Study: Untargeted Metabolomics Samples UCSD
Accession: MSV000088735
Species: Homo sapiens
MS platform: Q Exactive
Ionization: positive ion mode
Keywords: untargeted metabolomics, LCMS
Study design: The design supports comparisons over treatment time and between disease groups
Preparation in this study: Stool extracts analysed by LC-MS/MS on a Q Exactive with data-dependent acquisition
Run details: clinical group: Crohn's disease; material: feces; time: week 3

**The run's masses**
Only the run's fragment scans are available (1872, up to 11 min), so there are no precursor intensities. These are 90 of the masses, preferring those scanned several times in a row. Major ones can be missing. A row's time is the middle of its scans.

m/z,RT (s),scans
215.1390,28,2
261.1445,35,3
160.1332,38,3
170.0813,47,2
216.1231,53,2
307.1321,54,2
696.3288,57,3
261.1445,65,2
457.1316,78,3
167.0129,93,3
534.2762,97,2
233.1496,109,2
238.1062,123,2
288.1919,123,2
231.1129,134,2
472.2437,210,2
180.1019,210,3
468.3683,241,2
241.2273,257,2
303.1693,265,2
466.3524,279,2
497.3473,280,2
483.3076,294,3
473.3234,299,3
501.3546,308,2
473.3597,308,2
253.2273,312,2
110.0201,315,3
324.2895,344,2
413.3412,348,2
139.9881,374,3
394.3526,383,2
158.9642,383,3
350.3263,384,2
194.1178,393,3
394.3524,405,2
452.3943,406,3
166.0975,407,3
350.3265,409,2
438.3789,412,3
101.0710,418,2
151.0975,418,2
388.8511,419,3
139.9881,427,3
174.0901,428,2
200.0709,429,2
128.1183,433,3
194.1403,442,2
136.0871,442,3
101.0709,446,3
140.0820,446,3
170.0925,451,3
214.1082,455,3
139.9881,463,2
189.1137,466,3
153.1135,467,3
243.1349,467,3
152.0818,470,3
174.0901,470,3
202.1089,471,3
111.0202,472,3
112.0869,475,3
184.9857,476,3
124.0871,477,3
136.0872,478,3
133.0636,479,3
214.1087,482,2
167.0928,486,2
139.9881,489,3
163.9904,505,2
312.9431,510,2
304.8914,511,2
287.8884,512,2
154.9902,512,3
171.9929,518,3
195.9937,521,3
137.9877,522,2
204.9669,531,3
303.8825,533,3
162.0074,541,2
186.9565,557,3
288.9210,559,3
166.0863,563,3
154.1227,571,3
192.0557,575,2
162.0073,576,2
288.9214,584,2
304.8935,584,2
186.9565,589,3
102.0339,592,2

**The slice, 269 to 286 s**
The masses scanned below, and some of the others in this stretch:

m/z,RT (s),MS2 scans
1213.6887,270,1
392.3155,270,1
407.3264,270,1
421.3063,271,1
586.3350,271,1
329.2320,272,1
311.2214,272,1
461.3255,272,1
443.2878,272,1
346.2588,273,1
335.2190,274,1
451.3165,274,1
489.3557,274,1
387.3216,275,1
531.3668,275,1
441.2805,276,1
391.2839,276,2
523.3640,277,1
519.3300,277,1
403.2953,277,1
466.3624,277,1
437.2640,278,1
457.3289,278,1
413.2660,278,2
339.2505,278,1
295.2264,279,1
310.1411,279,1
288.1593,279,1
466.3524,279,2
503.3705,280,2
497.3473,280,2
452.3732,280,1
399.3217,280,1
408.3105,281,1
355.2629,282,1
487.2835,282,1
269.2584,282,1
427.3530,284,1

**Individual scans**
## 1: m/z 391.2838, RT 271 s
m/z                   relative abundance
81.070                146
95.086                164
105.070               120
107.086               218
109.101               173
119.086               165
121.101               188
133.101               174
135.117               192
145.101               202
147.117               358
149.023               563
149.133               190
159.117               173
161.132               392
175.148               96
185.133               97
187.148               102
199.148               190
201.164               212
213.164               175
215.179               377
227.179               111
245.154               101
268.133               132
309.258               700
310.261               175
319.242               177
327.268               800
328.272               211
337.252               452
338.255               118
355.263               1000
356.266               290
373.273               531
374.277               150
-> Putatively 12-Ketolithocholic acid (C24H38O4, [M+H]+): CC(CCC(=O)O)C1CCC2C3CCC4CC(O)CCC4(C)C3CC(=O)C12C.
Assigned peaks:
  95.086 C7H11+
  105.070 C8H9+
  107.086 C8H11+
  109.101 C8H13+
  119.086 C9H11+
  121.101 C9H13+
  133.101 C10H13+
  135.117 C10H15+
  145.101 C11H13+
  147.117 C11H15+
  149.133 C11H17+
  159.117 C12H15+
  161.132 C12H17+
  175.148 C13H19+
  185.133 C14H17+
  187.148 C14H19+
  199.148 C15H19+
  201.164 C15H21+
  213.164 C16H21+
  215.179 C16H23+
  227.179 C17H23+
  245.154 C16H21O2+
  309.258 C23H33+
  319.242 C24H31+
  327.268 C23H35O+
  337.252 C24H33O+
  355.263 C24H35O2+
  373.273 C24H37O3+

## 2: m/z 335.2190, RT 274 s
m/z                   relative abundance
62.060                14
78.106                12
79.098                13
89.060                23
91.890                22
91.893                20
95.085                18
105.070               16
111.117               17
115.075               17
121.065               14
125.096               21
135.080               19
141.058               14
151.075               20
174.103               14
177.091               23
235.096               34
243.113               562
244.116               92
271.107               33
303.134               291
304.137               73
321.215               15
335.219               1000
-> Best ion formula, uncertain: C18H32NaO4+. This scan alone may not settle the call.

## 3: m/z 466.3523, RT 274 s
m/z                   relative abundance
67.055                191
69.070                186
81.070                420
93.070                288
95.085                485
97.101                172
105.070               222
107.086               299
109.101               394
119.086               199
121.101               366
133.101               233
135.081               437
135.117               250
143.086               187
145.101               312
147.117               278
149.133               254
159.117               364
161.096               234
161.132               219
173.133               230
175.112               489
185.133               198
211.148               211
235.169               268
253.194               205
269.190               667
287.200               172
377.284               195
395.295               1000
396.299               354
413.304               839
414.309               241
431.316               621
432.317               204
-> Likely formula C27H44O5 ([M+NH4]+, ion C27H48NO5+). Class: Steroids and steroid derivatives.
Assigned peaks:
  67.055 C5H7+
  69.070 C5H9+
  81.070 C6H9+
  93.070 C7H9+
  95.085 C7H11+
  97.101 C7H13+
  105.070 C8H9+
  107.086 C8H11+
  109.101 C8H13+
  119.086 C9H11+
  121.101 C9H13+
  133.101 C10H13+
  135.081 C9H11O+
  135.117 C10H15+
  143.086 C11H11+
  145.101 C11H13+
  147.117 C11H15+
  149.133 C11H17+
  159.117 C12H15+
  161.096 C11H13O+
  161.132 C12H17+
  173.133 C13H17+
  175.112 C12H15O+
  185.133 C14H17+
  211.148 C16H19+
  235.169 C15H23O2+
  253.194 C19H25+
  377.284 C27H37O+
  395.295 C27H39O2+
  413.304 C27H41O3+
  431.316 C27H43O4+

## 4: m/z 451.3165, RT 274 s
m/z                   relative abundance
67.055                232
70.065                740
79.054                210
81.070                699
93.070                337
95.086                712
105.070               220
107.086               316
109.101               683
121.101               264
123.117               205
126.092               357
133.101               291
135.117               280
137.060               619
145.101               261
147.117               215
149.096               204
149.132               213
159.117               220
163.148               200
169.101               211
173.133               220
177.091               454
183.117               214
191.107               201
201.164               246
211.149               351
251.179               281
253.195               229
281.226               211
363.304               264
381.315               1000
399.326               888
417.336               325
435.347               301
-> Best ion formula, uncertain: C25H43N2O5+.
Assigned peaks:
  67.055 C5H7+
  70.065 C4H8N+
  79.054 C6H7+
  81.070 C6H9+
  93.070 C7H9+
  95.086 C7H11+
  105.070 C8H9+
  107.086 C8H11+
  109.101 C8H13+
  121.101 C9H13+
  123.117 C9H15+
  126.092 C7H12NO+
  133.101 C10H13+
  135.117 C10H15+
  137.060 C8H9O2+
  145.101 C11H13+
  147.117 C11H15+
  149.096 C10H13O+
  149.132 C11H17+
  159.117 C12H15+
  163.148 C12H19+
  169.101 C13H13+
  173.133 C13H17+
  177.091 C11H13O2+
  183.117 C14H15+
  191.107 C12H15O2+
  201.164 C15H21+
  211.149 C16H19+

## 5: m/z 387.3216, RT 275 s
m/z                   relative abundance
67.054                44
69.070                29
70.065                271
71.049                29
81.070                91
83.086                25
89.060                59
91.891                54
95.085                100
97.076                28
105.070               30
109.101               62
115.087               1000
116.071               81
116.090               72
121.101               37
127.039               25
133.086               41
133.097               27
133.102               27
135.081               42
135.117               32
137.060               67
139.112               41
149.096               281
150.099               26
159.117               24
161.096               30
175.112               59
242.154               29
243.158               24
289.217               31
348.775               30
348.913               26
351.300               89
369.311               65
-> C21H43N2O4+ fits the precursor's mass; [M+H]+ of C21H42N2O4. Structure not assigned.
Assigned peaks:
  67.054 C5H7+
  70.065 C4H8N+
  81.070 C6H9+
  95.085 C7H11+
  109.101 C8H13+
  115.087 C5H11N2O+
  116.071 C5H10NO2+
  135.081 C9H11O+
  137.060 C8H9O2+
  139.112 C9H15O+
  149.096 C10H13O+
  175.112 C12H15O+
  351.300 C21H39N2O2+
  369.311 C21H41N2O3+

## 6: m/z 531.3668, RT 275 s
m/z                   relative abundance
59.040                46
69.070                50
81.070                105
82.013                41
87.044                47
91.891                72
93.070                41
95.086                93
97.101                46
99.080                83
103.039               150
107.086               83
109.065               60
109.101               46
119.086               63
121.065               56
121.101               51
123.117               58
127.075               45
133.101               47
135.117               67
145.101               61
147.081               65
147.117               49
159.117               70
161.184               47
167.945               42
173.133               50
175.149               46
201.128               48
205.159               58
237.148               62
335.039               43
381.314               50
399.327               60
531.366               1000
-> By mass alone: 173.133 C13H17+, 159.117 C12H15+, 147.117 C11H15+, 145.101 C11H13+, 135.117 C10H15+, 133.101 C10H13+, 127.075 C7H11O2+, 123.117 C9H15+, 121.101 C9H13+, 121.065 C8H9O+, 119.086 C9H11+, 109.101 C8H13+, 109.065 C7H9O+, 107.086 C8H11+, 103.039 C4H7O3+, 99.080 C6H11O+, 97.101 C7H13+, 95.086 C7H11+, 93.070 C7H9+, 87.044 C4H7O2+, 81.070 C6H9+, 69.070 C5H9+.

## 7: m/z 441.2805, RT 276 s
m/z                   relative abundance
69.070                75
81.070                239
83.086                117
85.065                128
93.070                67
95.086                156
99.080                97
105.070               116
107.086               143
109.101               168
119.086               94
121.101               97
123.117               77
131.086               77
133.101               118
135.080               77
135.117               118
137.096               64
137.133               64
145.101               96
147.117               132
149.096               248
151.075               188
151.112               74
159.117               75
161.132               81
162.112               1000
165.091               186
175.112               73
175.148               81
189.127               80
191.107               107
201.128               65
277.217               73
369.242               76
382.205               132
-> Tentative formulas, best first: C19H41N2O9+ 0.25. By mass alone: 162.112 C7H16NO3+, 161.132 C12H17+, 159.117 C12H15+, 151.112 C10H15O+, 149.096 C10H13O+, 147.117 C11H15+, 145.101 C11H13+, 137.133 C10H17+, 137.096 C9H13O+, 135.117 C10H15+, 135.080 C9H11O+, 133.101 C10H13+, 131.086 C10H11+, 123.117 C9H15+, 121.101 C9H13+, 119.086 C9H11+, 109.101 C8H13+, 107.086 C8H11+, 105.070 C8H9+, 99.080 C6H11O+, 95.086 C7H11+, 93.070 C7H9+, 85.065 C5H9O+, 83.086 C6H11+, 81.070 C6H9+, 69.070 C5H9+.

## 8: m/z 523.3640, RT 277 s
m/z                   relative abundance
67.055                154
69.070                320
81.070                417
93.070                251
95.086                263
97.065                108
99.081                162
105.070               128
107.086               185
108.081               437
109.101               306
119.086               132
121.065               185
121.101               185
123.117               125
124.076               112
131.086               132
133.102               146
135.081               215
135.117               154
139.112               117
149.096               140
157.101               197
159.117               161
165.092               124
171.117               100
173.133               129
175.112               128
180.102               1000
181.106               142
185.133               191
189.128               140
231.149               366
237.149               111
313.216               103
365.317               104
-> Tentative formulas, best first: C31H47N4O3+ 0.32. By mass alone: 173.133 C13H17+, 171.117 C13H15+, 165.092 C10H13O2+, 159.117 C12H15+, 157.101 C12H13+, 149.096 C10H13O+, 139.112 C9H15O+, 135.117 C10H15+, 135.081 C9H11O+, 133.102 C10H13+, 131.086 C10H11+, 124.076 C7H10NO+, 123.117 C9H15+, 121.101 C9H13+, 121.065 C8H9O+, 119.086 C9H11+, 109.101 C8H13+, 108.081 C7H10N+, 107.086 C8H11+, 105.070 C8H9+, 99.081 C6H11O+, 97.065 C6H9O+, 95.086 C7H11+, 93.070 C7H9+, 81.070 C6H9+, 69.070 C5H9+, 67.055 C5H7+.

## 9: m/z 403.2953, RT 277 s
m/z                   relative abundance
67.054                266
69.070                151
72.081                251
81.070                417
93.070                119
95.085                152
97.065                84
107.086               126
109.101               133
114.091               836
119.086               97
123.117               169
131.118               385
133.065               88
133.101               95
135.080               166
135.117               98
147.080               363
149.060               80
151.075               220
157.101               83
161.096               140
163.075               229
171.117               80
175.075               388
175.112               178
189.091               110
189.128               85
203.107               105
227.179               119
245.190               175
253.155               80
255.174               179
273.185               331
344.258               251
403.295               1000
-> Best ion formula, uncertain: C24H39N2O3+.
Assigned peaks:
  67.054 C5H7+
  69.070 C5H9+
  72.081 C4H10N+
  81.070 C6H9+
  93.070 C7H9+
  95.085 C7H11+
  97.065 C6H9O+
  107.086 C8H11+
  109.101 C8H13+
  114.091 C6H12NO+
  119.086 C9H11+
  123.117 C9H15+
  131.118 C6H15N2O+
  133.065 C9H9O+
  133.101 C10H13+
  135.080 C9H11O+
  135.117 C10H15+
  147.080 C10H11O+
  149.060 C9H9O2+
  151.075 C9H11O2+
  157.101 C12H13+
  161.096 C11H13O+
  163.075 C10H11O2+
  171.117 C13H15+
  175.075 C11H11O2+
  175.112 C12H15O+
  189.091 C12H13O2+
  189.128 C13H17O+
  203.107 C13H15O2+
  227.179 C17H23+
  245.190 C17H25O+
  253.155 C13H21N2O3+
  255.174 C18H23O+
  273.185 C18H25O2+
  344.258 C22H34NO2+
  403.295 precursor

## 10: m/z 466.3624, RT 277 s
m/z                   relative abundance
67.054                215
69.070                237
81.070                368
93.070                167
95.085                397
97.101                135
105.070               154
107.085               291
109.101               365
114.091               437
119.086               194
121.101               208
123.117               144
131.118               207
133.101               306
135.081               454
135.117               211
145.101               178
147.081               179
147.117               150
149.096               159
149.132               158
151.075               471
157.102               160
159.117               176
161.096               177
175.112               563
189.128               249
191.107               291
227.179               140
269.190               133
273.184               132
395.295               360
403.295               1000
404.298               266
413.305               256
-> By mass alone: 159.117 C12H15+, 157.102 C12H13+, 149.132 C11H17+, 149.096 C10H13O+, 147.117 C11H15+, 145.101 C11H13+, 135.117 C10H15+, 135.081 C9H11O+, 133.101 C10H13+, 131.118 C6H15N2O+, 123.117 C9H15+, 121.101 C9H13+, 119.086 C9H11+, 114.091 C6H12NO+, 109.101 C8H13+, 107.085 C8H11+, 105.070 C8H9+, 97.101 C7H13+, 95.085 C7H11+, 93.070 C7H9+, 81.070 C6H9+, 69.070 C5H9+, 67.054 C5H7+.

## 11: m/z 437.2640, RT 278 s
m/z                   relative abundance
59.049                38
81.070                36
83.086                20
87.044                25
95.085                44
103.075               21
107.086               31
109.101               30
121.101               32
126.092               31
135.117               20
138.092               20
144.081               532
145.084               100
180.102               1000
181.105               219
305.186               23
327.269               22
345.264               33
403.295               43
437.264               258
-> Tentative formulas, best first: C23H37N2O6+ 0.23. By mass alone: 144.081 C10H10N+.

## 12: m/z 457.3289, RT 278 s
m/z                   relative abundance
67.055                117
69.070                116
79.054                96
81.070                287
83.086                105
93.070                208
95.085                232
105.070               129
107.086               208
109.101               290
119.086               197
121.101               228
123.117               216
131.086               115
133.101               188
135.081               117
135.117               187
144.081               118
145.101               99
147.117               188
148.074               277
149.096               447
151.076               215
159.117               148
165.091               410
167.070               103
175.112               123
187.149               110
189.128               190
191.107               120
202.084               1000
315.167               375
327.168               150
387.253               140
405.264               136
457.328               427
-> Best ion formula, uncertain: C27H46NaO4+. This ion alone may not settle the call.
Assigned peaks:
  67.055 C5H7+
  69.070 C5H9+
  79.054 C6H7+
  81.070 C6H9+
  83.086 C6H11+
  93.070 C7H9+
  95.085 C7H11+
  105.070 C8H9+
  107.086 C8H11+
  109.101 C8H13+
  119.086 C9H11+
  121.101 C9H13+
  123.117 C9H15+
  131.086 C10H11+
  133.101 C10H13+
  135.081 C9H11O+
  135.117 C10H15+
  145.101 C11H13+
  147.117 C11H15+
  149.096 C10H13O+
  151.076 C9H11O2+
  159.117 C12H15+
  165.091 C10H13O2+
  167.070 C9H11O3+
  175.112 C12H15O+
  187.149 C14H19+
  189.128 C13H17O+
  191.107 C12H15O2+
  457.328 precursor

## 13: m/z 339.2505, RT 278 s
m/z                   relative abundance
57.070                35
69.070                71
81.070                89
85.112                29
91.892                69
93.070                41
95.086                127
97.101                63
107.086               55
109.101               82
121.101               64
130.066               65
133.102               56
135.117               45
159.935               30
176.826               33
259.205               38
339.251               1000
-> Best ion formula, uncertain: C18H36NaO4+.
Assigned peaks:
  57.070 C4H9+
  69.070 C5H9+
  81.070 C6H9+
  93.070 C7H9+
  95.086 C7H11+
  97.101 C7H13+
  107.086 C8H11+
  109.101 C8H13+
  121.101 C9H13+
  133.102 C10H13+
  135.117 C10H15+
  339.251 precursor
Possible structures for C18H36O4 [M+Na]+ (probability):
  0.39 9,10-Dihydroxystearic acid, CCCCCCCCC(O)C(O)CCCCCCCC(=O)O
  0.61 not listed

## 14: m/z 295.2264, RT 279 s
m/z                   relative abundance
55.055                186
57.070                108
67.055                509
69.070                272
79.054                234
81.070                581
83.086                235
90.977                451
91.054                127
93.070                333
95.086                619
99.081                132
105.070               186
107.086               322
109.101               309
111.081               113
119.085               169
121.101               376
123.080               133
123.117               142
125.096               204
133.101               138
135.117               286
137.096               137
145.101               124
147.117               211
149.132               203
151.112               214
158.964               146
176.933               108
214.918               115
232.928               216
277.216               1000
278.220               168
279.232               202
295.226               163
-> The ion is C18H31O3+.
Assigned peaks:
  55.055 C4H7+
  57.070 C4H9+
  67.055 C5H7+
  69.070 C5H9+
  79.054 C6H7+
  81.070 C6H9+
  83.086 C6H11+
  91.054 C7H7+
  93.070 C7H9+
  95.086 C7H11+
  99.081 C6H11O+
  105.070 C8H9+
  107.086 C8H11+
  109.101 C8H13+
  111.081 C7H11O+
  119.085 C9H11+
  121.101 C9H13+
  123.080 C8H11O+
  123.117 C9H15+
  125.096 C8H13O+
  133.101 C10H13+
  135.117 C10H15+
  137.096 C9H13O+
  145.101 C11H13+
  147.117 C11H15+
  149.132 C11H17+
  151.112 C10H15O+
  277.216 C18H29O2+
  295.226 precursor

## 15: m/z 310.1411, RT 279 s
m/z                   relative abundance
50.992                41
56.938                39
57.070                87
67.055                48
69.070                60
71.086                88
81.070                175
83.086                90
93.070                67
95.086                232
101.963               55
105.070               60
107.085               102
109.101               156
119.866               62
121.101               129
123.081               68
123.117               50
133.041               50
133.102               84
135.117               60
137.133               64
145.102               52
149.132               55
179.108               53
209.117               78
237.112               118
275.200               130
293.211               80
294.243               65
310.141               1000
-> Best ion formula, uncertain: C17H21NNaO3+.
Assigned peaks:
  57.070 C4H9+
  67.055 C5H7+
  69.070 C5H9+
  71.086 C5H11+
  81.070 C6H9+
  83.086 C6H11+
  93.070 C7H9+
  95.086 C7H11+
  105.070 C8H9+
  107.085 C8H11+
  109.101 C8H13+
  121.101 C9H13+
  123.081 C8H11O+
  123.117 C9H15+
  133.102 C10H13+
  135.117 C10H15+
  137.133 C10H17+
  145.102 C11H13+
  149.132 C11H17+
  209.117 C12H17O3+
  310.141 precursor

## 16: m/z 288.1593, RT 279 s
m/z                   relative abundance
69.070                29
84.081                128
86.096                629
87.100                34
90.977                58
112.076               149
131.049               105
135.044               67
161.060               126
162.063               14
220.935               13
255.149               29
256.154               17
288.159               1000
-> Tentatively Piperanine, O=C(C=CCCc1ccc2c(c1)OCO2)N1CCCCC1 or a related isomer (C17H21NO3, [M+H]+).
Assigned peaks:
  69.070 C5H9+
  84.081 C5H10N+
  86.096 C5H12N+
  112.076 C6H10NO+
  131.049 C9H7O+
  135.044 C8H7O2+
  161.060 C10H9O2+
  288.159 precursor

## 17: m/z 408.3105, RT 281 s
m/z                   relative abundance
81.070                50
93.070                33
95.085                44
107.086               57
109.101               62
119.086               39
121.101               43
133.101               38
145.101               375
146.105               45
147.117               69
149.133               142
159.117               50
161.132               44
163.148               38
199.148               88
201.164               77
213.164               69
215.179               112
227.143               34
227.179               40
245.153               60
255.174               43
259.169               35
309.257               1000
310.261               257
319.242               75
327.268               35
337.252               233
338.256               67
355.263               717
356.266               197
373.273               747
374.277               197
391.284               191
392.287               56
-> C24H38O4, [M+NH4]+: 12-Ketolithocholic acid or an isomer (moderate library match). CC(CCC(=O)O)C1CCC2C3CCC4CC(O)CCC4(C)C3CC(=O)C12C.
Assigned peaks:
  81.070 C6H9+
  93.070 C7H9+
  95.085 C7H11+
  107.086 C8H11+
  109.101 C8H13+
  119.086 C9H11+
  121.101 C9H13+
  133.101 C10H13+
  145.101 C11H13+
  147.117 C11H15+
  149.133 C11H17+
  159.117 C12H15+
  161.132 C12H17+
  163.148 C12H19+
  199.148 C15H19+
  201.164 C15H21+
  213.164 C16H21+
  215.179 C16H23+
  309.257 C23H33+
  337.252 C24H33O+
  355.263 C24H35O2+
  373.273 C24H37O3+
  391.284 C24H39O4+

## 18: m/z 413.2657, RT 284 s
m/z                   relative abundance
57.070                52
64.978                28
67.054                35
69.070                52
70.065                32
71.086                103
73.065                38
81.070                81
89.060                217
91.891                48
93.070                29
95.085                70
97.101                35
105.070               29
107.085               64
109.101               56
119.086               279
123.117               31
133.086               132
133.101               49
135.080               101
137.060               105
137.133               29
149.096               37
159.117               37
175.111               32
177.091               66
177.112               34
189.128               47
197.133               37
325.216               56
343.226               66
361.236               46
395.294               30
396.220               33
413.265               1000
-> Appears at about the same time as scan 17, and the two masses fit one molecule, C24H38O4, as [M+NH4]+ there and [M+Na]+ here. Without that clue: By mass alone: 159.117 C12H15+, 149.096 C10H13O+, 137.133 C10H17+, 137.060 C8H9O2+, 135.080 C9H11O+, 133.101 C10H13+, 133.086 C6H13O3+, 123.117 C9H15+, 119.086 C9H11+, 109.101 C8H13+, 107.085 C8H11+, 105.070 C8H9+, 97.101 C7H13+, 95.085 C7H11+, 93.070 C7H9+, 89.060 C4H9O2+, 81.070 C6H9+, 73.065 C4H9O+, 71.086 C5H11+, 70.065 C4H8N+, 69.070 C5H9+, 67.054 C5H7+, 57.070 C4H9+.

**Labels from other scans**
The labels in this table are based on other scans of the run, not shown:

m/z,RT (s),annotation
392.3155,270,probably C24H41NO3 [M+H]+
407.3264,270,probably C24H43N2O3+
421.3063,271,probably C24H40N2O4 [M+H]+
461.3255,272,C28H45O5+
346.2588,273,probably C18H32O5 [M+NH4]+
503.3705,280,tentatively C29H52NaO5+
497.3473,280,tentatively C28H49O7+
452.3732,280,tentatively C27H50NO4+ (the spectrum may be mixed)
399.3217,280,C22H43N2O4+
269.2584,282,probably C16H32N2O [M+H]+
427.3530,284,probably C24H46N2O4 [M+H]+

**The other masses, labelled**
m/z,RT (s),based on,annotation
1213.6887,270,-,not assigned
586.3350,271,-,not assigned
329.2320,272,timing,probably [M+H]+ of the molecule that gives 346.2588 (C18H32O5)
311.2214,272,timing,probably [M+H-H2O]+ of the molecule that gives 346.2588 (C18H32O5)
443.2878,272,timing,probably [M+Na]+ of the molecule that gives 421.3063 (C24H40N2O4)
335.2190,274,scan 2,tentatively C18H32NaO4+
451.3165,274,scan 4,tentatively C25H43N2O5+
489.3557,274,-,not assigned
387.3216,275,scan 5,probably C21H42N2O4 [M+H]+
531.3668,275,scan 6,not assigned
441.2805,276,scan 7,not assigned
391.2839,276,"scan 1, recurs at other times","putatively 12-Ketolithocholic acid, C24H38O4 [M+H]+ (perhaps background, or a peak's tail)"
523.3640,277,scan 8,not assigned
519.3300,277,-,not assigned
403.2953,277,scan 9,tentatively C24H39N2O3+
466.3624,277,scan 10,not assigned
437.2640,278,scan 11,not assigned
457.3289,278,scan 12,tentatively C27H46NaO4+
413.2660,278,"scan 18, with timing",probably [M+Na]+ of the molecule that gives 408.3105 (tentatively 12-Ketolithocholic acid or an isomer)
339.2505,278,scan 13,tentatively C18H36NaO4+
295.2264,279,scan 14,C18H31O3+
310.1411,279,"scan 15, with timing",probably [M+Na]+ of the molecule that gives 288.1593 (tentatively Piperanine or an isomer)
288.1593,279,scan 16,"tentatively Piperanine or an isomer, C17H21NO3 [M+H]+"
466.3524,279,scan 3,probably C27H44O5 [M+NH4]+
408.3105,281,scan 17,"tentatively 12-Ketolithocholic acid or an isomer, C24H38O4 [M+NH4]+"
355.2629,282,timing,probably [M+H-2H2O]+ of the molecule that gives 408.3105 (tentatively 12-Ketolithocholic acid or an isomer)
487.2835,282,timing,probably [M+K]+ of the molecule that gives 466.3524 (C27H44O5)

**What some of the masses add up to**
- At 271 s, 2 masses probably come from one molecule, C24H40N2O4: 421.3063 [M+H]+ and 443.2878 [M+Na]+.
- At 273 s, 3 masses probably come from one molecule, C18H32O5: 346.2588 [M+NH4]+, 329.2320 [M+H]+ and 311.2214 [M+H-H2O]+.
- At 279 s, 2 masses probably come from one molecule, tentatively Piperanine or an isomer (C17H21NO3): 288.1593 [M+H]+ and 310.1411 [M+Na]+.
- At 279 s, 2 masses probably come from one molecule, C27H44O5: 466.3524 [M+NH4]+ and 487.2835 [M+K]+.
- At 281 s, 3 masses probably come from one molecule, tentatively 12-Ketolithocholic acid or an isomer (C24H38O4): 408.3105 [M+NH4]+, 413.2660 [M+Na]+ and 355.2629 [M+H-2H2O]+.